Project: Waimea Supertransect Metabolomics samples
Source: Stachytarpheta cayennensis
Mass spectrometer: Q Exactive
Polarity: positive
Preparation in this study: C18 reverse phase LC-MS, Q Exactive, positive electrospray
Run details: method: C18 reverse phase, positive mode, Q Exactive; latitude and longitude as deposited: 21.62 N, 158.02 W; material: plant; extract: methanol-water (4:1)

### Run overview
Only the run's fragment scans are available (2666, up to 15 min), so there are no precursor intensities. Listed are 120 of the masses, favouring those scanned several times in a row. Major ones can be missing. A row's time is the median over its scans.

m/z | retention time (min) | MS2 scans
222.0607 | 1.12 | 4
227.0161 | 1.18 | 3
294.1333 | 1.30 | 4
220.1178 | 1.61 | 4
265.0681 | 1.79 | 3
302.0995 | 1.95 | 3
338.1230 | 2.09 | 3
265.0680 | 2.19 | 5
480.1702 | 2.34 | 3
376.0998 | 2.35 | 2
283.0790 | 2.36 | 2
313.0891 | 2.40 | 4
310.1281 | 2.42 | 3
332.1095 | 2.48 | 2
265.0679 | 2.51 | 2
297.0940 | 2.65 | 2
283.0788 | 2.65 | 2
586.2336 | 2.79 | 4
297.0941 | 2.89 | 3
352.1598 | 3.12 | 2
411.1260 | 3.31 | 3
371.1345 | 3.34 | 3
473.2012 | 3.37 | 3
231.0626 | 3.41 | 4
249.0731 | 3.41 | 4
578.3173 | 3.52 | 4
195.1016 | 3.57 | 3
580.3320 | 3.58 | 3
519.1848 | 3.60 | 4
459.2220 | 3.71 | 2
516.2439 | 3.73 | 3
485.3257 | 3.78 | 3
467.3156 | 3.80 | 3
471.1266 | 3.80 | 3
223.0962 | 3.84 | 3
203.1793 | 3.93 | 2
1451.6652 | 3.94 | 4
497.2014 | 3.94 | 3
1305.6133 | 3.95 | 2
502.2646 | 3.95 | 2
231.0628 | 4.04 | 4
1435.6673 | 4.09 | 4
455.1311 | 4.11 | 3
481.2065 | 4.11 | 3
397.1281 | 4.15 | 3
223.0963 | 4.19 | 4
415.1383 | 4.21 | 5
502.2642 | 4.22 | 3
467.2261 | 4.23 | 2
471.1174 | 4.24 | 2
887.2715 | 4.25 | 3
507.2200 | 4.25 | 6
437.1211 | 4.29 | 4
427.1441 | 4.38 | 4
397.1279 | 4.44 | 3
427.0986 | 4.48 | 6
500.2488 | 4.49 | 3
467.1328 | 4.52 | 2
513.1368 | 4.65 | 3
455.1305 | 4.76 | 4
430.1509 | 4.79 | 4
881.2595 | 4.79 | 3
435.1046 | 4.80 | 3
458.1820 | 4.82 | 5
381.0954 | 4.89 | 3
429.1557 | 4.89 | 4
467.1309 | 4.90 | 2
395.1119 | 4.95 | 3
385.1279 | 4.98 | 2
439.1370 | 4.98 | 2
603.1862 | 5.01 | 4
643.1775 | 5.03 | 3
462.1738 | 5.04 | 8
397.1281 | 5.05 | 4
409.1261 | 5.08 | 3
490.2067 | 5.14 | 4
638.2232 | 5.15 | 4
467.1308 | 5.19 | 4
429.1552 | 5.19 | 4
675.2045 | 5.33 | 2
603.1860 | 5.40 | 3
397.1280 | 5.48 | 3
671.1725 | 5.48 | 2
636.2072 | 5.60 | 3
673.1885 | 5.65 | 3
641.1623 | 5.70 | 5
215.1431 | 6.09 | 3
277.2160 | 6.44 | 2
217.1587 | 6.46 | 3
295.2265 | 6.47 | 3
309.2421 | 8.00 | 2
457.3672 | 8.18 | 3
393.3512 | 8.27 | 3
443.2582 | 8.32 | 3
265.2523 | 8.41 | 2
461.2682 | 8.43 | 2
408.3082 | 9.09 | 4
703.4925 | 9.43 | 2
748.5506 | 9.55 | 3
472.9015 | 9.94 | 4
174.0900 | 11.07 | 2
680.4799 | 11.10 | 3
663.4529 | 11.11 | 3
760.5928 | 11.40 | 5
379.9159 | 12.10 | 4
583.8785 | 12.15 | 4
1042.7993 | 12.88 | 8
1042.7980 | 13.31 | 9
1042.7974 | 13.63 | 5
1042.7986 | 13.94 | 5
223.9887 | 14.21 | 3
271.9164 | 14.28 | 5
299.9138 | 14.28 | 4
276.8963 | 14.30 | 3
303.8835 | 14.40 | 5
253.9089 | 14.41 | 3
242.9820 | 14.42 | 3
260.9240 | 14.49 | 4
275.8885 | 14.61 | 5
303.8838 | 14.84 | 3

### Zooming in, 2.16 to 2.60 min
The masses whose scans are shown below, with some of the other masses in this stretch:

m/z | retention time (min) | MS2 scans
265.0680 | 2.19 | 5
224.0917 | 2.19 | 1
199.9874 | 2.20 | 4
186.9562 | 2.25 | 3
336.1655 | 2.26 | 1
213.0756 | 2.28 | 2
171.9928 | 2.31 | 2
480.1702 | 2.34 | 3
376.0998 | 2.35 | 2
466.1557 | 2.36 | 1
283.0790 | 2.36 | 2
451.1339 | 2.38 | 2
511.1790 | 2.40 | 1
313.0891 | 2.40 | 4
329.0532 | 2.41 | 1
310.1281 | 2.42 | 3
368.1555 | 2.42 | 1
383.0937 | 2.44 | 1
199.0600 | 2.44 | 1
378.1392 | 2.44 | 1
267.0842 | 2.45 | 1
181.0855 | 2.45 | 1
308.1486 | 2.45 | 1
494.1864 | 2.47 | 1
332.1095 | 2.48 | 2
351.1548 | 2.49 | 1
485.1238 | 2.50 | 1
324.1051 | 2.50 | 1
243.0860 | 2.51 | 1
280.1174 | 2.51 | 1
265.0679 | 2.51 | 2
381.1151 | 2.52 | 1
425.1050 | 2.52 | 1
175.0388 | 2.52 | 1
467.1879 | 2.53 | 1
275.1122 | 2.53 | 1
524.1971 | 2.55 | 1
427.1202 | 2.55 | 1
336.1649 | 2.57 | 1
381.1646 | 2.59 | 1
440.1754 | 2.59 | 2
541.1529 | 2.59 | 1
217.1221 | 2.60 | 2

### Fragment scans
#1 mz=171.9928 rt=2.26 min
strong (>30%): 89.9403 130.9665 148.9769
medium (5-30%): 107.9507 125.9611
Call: Reads as inorganic or metal-containing ion. (p = 0.80)

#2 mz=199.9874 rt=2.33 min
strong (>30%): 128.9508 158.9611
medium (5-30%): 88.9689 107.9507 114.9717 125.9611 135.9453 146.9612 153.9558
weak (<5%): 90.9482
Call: Reads as inorganic or metal-containing ion. (p = 0.80)

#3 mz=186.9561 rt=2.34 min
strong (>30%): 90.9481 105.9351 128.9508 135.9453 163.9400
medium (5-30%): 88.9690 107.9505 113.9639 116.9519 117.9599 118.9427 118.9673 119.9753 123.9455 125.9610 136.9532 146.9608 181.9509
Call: Reads as inorganic or metal-containing ion. (p = 0.80)

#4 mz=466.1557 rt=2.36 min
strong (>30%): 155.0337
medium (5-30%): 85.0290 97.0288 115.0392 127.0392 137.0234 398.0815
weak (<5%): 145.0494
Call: [M+NH4]+ of C18H24O13; a weak lead is O=C(O)c1ccc(OC2OC(COC3OCC(O)C(O)C3O)C(O)C(O)C2O)c(O)c1 or something close to it. (p = 0.50)

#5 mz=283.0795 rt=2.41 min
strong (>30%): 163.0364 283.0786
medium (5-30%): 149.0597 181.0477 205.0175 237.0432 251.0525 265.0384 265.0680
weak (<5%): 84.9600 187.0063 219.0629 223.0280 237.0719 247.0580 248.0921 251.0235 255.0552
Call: Precursor loses 2 H2O to 247.0580. C11H16NaO7+; most likely C11H16O7 as [M+Na]+. No structure assigned. A better scan would help confirm this. (p = 0.89)

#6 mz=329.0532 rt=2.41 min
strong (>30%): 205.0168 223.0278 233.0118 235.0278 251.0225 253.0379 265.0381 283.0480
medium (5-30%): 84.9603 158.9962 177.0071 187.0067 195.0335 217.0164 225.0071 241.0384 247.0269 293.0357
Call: Precursor loses CH2O2 to 283.0480, CH2O2 + H2O to 265.0381. Formula candidates: C13H14ClN2O6+ 0.51; C10H17O10S+ 0.24. Top candidate: [M+H]+ of C13H13ClN2O6.

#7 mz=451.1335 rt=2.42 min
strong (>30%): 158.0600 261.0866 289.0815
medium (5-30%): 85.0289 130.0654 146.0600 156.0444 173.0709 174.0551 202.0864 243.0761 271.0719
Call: Precursor loses C6H10O5 to 289.0815. C20H23N2O10+; most likely C20H22N2O10 as [M+H]+. No structure assigned. (p = 0.85). Class: Carboxylic acids and derivatives.
Possible structures (probability):
- O=C(CC(NC(=O)c1cnc2ccccc2c1)C(=O)O)OC1OC(CO)C(O)C(O)C1O as [M+H]+ (in silico) (0.04)
- O=C(O)CC(NC(=O)CC1C(=O)N(C2OC(CO)C(O)C(O)C2O)c2ccccc21)C(=O)O as [M+H-H2O]+ (0.04)
- O=C(O)CC(NC(=O)c1cnc2ccccc2c1)C(=O)OC1OC(CO)C(O)C(O)C1O as [M+H]+ (in silico) (0.03)
- other (0.89)

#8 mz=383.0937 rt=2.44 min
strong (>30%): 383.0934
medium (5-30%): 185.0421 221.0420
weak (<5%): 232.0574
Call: Precursor loses C6H10O5 to 221.0420. C15H20NaO10+; most likely C15H20O10 as [M+Na]+. No structure assigned. (p = 0.99).
Possible structures for C15H20O10 [M+Na]+ (probability):
- Benzoic acid + 1O, 2MeO, O-Hex, COc1cc(C(=O)OC2OC(CO)C(O)C(O)C2O)cc(OC)c1O (0.11)
- Glucosyringic acid, COc1cc(C(=O)O)cc(OC)c1OC1OC(CO)C(O)C(O)C1O (0.10)
- COc1cc(C(=O)OC2OC(CO)C(O)C(O)C2O)cc(O)c1OC (0.05)
- other (0.74)

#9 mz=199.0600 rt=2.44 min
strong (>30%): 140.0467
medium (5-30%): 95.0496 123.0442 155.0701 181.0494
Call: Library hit: Syringic acid; C9H10O5; [M+H]+; COc1cc(C(=O)O)cc(OC)c1O. Compound class: Benzenoids / Benzene and substituted derivatives.

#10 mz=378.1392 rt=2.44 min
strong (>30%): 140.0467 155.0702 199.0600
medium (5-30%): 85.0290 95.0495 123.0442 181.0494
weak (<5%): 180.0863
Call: Appears at about the same time as scan 8, and together they fit one molecule, C15H20O10, as [M+Na]+ there and [M+NH4]+ here. [M+NH4]+ of C15H20O10: Glucosyringic acid, COc1cc(C(=O)O)cc(OC)c1OC1OC(CO)C(O)C(O)C1O, or an isomer much like it. (p = 0.94). Class: Tannins.
Possible structures for C15H20O10 [M+NH4]+ (probability):
- Glucosyringic acid, COc1cc(C(=O)O)cc(OC)c1OC1OC(CO)C(O)C(O)C1O (0.40)
- Benzoic acid + 1O, 2MeO, O-Hex, COc1cc(C(=O)OC2OC(CO)C(O)C(O)C2O)cc(OC)c1O (0.12)
- other (0.48)

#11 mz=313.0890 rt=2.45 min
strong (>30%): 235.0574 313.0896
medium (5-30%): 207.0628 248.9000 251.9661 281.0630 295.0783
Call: Precursor loses H2O to 295.0783, CH4O to 281.0630. Formula candidates: C12H18NaO8+ 0.67. Top candidate: [M+Na]+ of C12H18O8.

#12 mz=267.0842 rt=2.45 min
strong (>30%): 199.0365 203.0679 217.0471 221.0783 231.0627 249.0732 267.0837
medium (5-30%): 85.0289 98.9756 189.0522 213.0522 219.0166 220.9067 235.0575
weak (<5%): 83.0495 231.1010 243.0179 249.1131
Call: Precursor loses H2O to 249.0732, 2 H2O to 231.0627, CH2O2 to 221.0783, CH2O2 + H2O to 203.0679. Ion formula probably C11H16NaO6+. This ion alone may not settle the call. (p = 0.78)

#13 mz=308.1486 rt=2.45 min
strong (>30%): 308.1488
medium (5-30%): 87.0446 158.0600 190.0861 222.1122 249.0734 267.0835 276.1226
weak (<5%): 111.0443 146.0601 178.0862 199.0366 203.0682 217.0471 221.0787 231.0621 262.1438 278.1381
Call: Precursor loses CH4O to 276.1226. The ion is C16H22NO5+. A better scan would help confirm this. (p = 0.95)

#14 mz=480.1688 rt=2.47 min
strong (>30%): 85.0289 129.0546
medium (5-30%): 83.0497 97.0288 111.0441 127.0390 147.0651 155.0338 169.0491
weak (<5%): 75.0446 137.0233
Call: C19H30NO13+; most likely C19H26O13 as [M+NH4]+. No structure assigned. (p = 1.00) Class: Organooxygen compounds.

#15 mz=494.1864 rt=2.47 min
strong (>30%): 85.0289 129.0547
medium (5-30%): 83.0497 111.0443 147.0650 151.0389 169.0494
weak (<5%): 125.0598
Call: [M+NH4]+ of C20H28O13; a weak lead is COc1cc(C(=O)O)ccc1OC1OC(CO)C(O)C(O)C1OC1OC(C)C(O)C(O)C1O or something close to it. (p = 0.53) Class: Tannins.

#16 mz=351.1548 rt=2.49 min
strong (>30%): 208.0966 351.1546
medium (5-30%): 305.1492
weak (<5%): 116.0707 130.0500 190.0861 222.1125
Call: C17H23N2O6+; most likely C17H22N2O6 as [M+H]+. No structure assigned. (p = 0.94).
Possible structures for C17H22N2O6 [M+H]+ (probability):
- CC(NC(Cc1ccc(O)cc1)C(=O)O)C(=O)N1CCCC1C(=O)O (0.43)
- CC(NC(COc1ccccc1)C(=O)O)C(=O)N1CCCC1C(=O)O (0.03)
- other (0.54)

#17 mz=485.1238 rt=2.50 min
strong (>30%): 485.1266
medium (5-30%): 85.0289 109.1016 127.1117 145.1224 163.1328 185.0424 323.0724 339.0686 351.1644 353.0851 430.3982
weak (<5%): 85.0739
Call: Precursor loses C6H10O5 to 323.0724. Fragments with one fitting formula: 163.1328 C8H19O3+, 145.1224 C8H17O2+, 127.1117 C8H15O+, 109.1016 C8H13+, 85.0289 C4H5O2+.

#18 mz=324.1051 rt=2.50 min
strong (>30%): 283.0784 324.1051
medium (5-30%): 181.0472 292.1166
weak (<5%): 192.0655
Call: Ion formula probably C13H19NNaO7+. This ion alone may not settle the call. (p = 0.82)

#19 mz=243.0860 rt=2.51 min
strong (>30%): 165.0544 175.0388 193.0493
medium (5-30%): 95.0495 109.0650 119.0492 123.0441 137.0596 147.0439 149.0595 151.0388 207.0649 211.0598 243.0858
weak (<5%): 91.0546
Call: C11H15O6+; most likely C11H14O6 as [M+H]+. No structure assigned. (p = 0.98)

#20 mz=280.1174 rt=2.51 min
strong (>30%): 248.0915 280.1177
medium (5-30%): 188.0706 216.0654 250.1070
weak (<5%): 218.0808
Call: Ion formula probably C14H18NO5+. (p = 0.88)

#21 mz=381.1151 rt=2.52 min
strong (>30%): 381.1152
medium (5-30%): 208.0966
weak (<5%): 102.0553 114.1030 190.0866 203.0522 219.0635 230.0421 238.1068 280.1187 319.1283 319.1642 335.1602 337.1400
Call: Precursor loses C6H10O5 to 219.0635. Ion formula probably C16H22NaO9+. A better scan would help confirm this.

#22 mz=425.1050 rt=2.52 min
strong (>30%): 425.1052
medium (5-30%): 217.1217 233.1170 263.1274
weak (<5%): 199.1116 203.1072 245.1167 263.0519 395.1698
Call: Precursor loses C6H10O5 to 263.0519.

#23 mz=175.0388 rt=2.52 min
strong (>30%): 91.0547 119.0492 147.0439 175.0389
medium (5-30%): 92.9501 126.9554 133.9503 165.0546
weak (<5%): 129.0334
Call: Precursor loses CO to 147.0439. The ion is C10H7O3+. A better scan would help confirm this. (p = 0.98)

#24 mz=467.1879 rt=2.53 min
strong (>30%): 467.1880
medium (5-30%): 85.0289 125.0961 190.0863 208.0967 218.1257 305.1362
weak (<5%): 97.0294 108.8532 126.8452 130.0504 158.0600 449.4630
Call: Precursor loses C6H10O5 to 305.1362. The ion is C21H32NaO10+. This ion alone may not settle the call.

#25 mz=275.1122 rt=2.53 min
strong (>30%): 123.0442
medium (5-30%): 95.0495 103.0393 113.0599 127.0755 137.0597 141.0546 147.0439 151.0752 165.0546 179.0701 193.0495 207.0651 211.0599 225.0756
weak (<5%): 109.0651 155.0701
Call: C12H19O7+; most likely C12H18O7 as [M+H]+. No structure assigned. (p = 0.98)

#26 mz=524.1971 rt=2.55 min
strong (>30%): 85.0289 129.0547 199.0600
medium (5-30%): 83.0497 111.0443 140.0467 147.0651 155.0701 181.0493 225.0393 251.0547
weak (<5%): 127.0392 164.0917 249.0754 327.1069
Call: C21H34NO14+; most likely C21H30O14 as [M+NH4]+. No structure assigned. (p = 1.00) Class: Tannins.

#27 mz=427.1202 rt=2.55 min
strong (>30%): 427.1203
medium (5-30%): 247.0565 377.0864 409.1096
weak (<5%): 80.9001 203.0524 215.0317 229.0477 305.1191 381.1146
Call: Precursor loses H2O to 409.1096, CH2O2 to 381.1146, C6H12O6 to 247.0565. The ion is C17H24NaO11+.

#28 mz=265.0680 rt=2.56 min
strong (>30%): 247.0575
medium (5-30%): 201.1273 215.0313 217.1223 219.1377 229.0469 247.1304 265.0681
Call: Appears at about the same time as scan 19, and the two masses fit one molecule, C11H14O6, as [M+H]+ there and [M+Na]+ here. That would make the ion C11H14NaO6+.
Possible structures for C11H14O6 [M+Na]+ (probability):
- COC(=O)C1=COC(O)C2C(CO)=CCC12O (in silico) (0.11)
- COC(=O)C1=COC(O)=C2C(C)(O)CCC12O (0.06)
- COC(=O)C1=COC(O)C2C(C)=CC(O)C12O (0.06)
- COC(=O)C1=COC(O)C2C1C=CC2(O)CO (0.05)
- other (0.72)

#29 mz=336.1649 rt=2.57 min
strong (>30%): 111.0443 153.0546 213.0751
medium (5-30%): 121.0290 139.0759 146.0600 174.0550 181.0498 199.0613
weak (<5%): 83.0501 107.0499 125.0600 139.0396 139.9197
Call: Fragments with one fitting formula: 139.0759 C8H11O2+, 111.0443 C6H7O2+.

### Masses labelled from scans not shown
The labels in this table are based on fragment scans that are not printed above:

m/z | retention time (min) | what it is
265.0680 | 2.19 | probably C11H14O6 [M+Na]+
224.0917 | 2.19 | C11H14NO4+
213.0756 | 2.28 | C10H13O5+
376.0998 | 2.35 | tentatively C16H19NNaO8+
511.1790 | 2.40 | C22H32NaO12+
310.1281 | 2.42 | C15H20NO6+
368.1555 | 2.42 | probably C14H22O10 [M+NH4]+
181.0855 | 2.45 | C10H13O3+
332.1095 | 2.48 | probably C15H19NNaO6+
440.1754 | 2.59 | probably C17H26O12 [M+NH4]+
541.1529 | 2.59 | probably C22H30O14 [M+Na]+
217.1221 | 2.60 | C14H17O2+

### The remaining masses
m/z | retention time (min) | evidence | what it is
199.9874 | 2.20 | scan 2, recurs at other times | probably an inorganic or metal-containing ion (perhaps background, or a peak's tail)
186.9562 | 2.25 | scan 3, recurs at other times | probably an inorganic or metal-containing ion (perhaps background, or a peak's tail)
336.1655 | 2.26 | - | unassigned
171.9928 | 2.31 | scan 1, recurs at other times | probably an inorganic or metal-containing ion (perhaps background, or a peak's tail)
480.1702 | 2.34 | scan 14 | probably C19H26O13 [M+NH4]+
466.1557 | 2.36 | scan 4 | tentatively O=C(O)c1ccc(OC2OC(COC3OCC(O)C(O)C3O)C(O)C(O)C2O)c(O)c1 or an isomer, C18H24O13 [M+NH4]+
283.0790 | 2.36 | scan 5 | probably C11H16O7 [M+Na]+
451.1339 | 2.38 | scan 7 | probably C20H22N2O10 [M+H]+
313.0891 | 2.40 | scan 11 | unassigned
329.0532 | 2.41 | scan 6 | unassigned
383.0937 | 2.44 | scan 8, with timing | probably [M+Na]+ of the molecule that gives 378.1392 (Glucosyringic acid or an isomer)
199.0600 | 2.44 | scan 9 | putatively Syringic acid, C9H10O5 [M+H]+
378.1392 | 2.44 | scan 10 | Glucosyringic acid or an isomer, C15H20O10 [M+NH4]+
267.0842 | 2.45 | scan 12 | tentatively C11H16NaO6+
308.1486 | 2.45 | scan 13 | probably C16H22NO5+
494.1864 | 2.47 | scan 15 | tentatively COc1cc(C(=O)O)ccc1OC1OC(CO)C(O)C(O)C1OC1OC(C)C(O)C(O)C1O or an isomer, C20H28O13 [M+NH4]+
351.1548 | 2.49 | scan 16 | probably C17H22N2O6 [M+H]+
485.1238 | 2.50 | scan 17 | unassigned
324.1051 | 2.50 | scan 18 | tentatively C13H19NNaO7+
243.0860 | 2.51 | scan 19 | probably C11H14O6 [M+H]+
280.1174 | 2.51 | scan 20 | tentatively C14H18NO5+
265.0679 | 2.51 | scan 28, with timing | probably [M+Na]+ of the molecule that gives 243.0860 (C11H14O6)
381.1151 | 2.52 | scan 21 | tentatively C16H22NaO9+
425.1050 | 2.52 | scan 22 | unassigned
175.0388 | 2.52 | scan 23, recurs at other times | probably C10H7O3+ (perhaps background, or a peak's tail)
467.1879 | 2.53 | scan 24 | probably C21H32NaO10+
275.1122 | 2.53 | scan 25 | probably C12H18O7 [M+H]+
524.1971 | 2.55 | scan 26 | probably C21H30O14 [M+NH4]+
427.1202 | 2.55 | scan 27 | probably C17H24NaO11+
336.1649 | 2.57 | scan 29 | unassigned
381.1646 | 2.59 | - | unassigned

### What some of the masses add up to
- At 2.44 min, 2 masses probably come from one molecule, Glucosyringic acid or an isomer (C15H20O10): 378.1392 [M+NH4]+ and 383.0937 [M+Na]+.
- At 2.51 min, 2 masses probably come from one molecule, C11H14O6: 243.0860 [M+H]+ and 265.0679 [M+Na]+.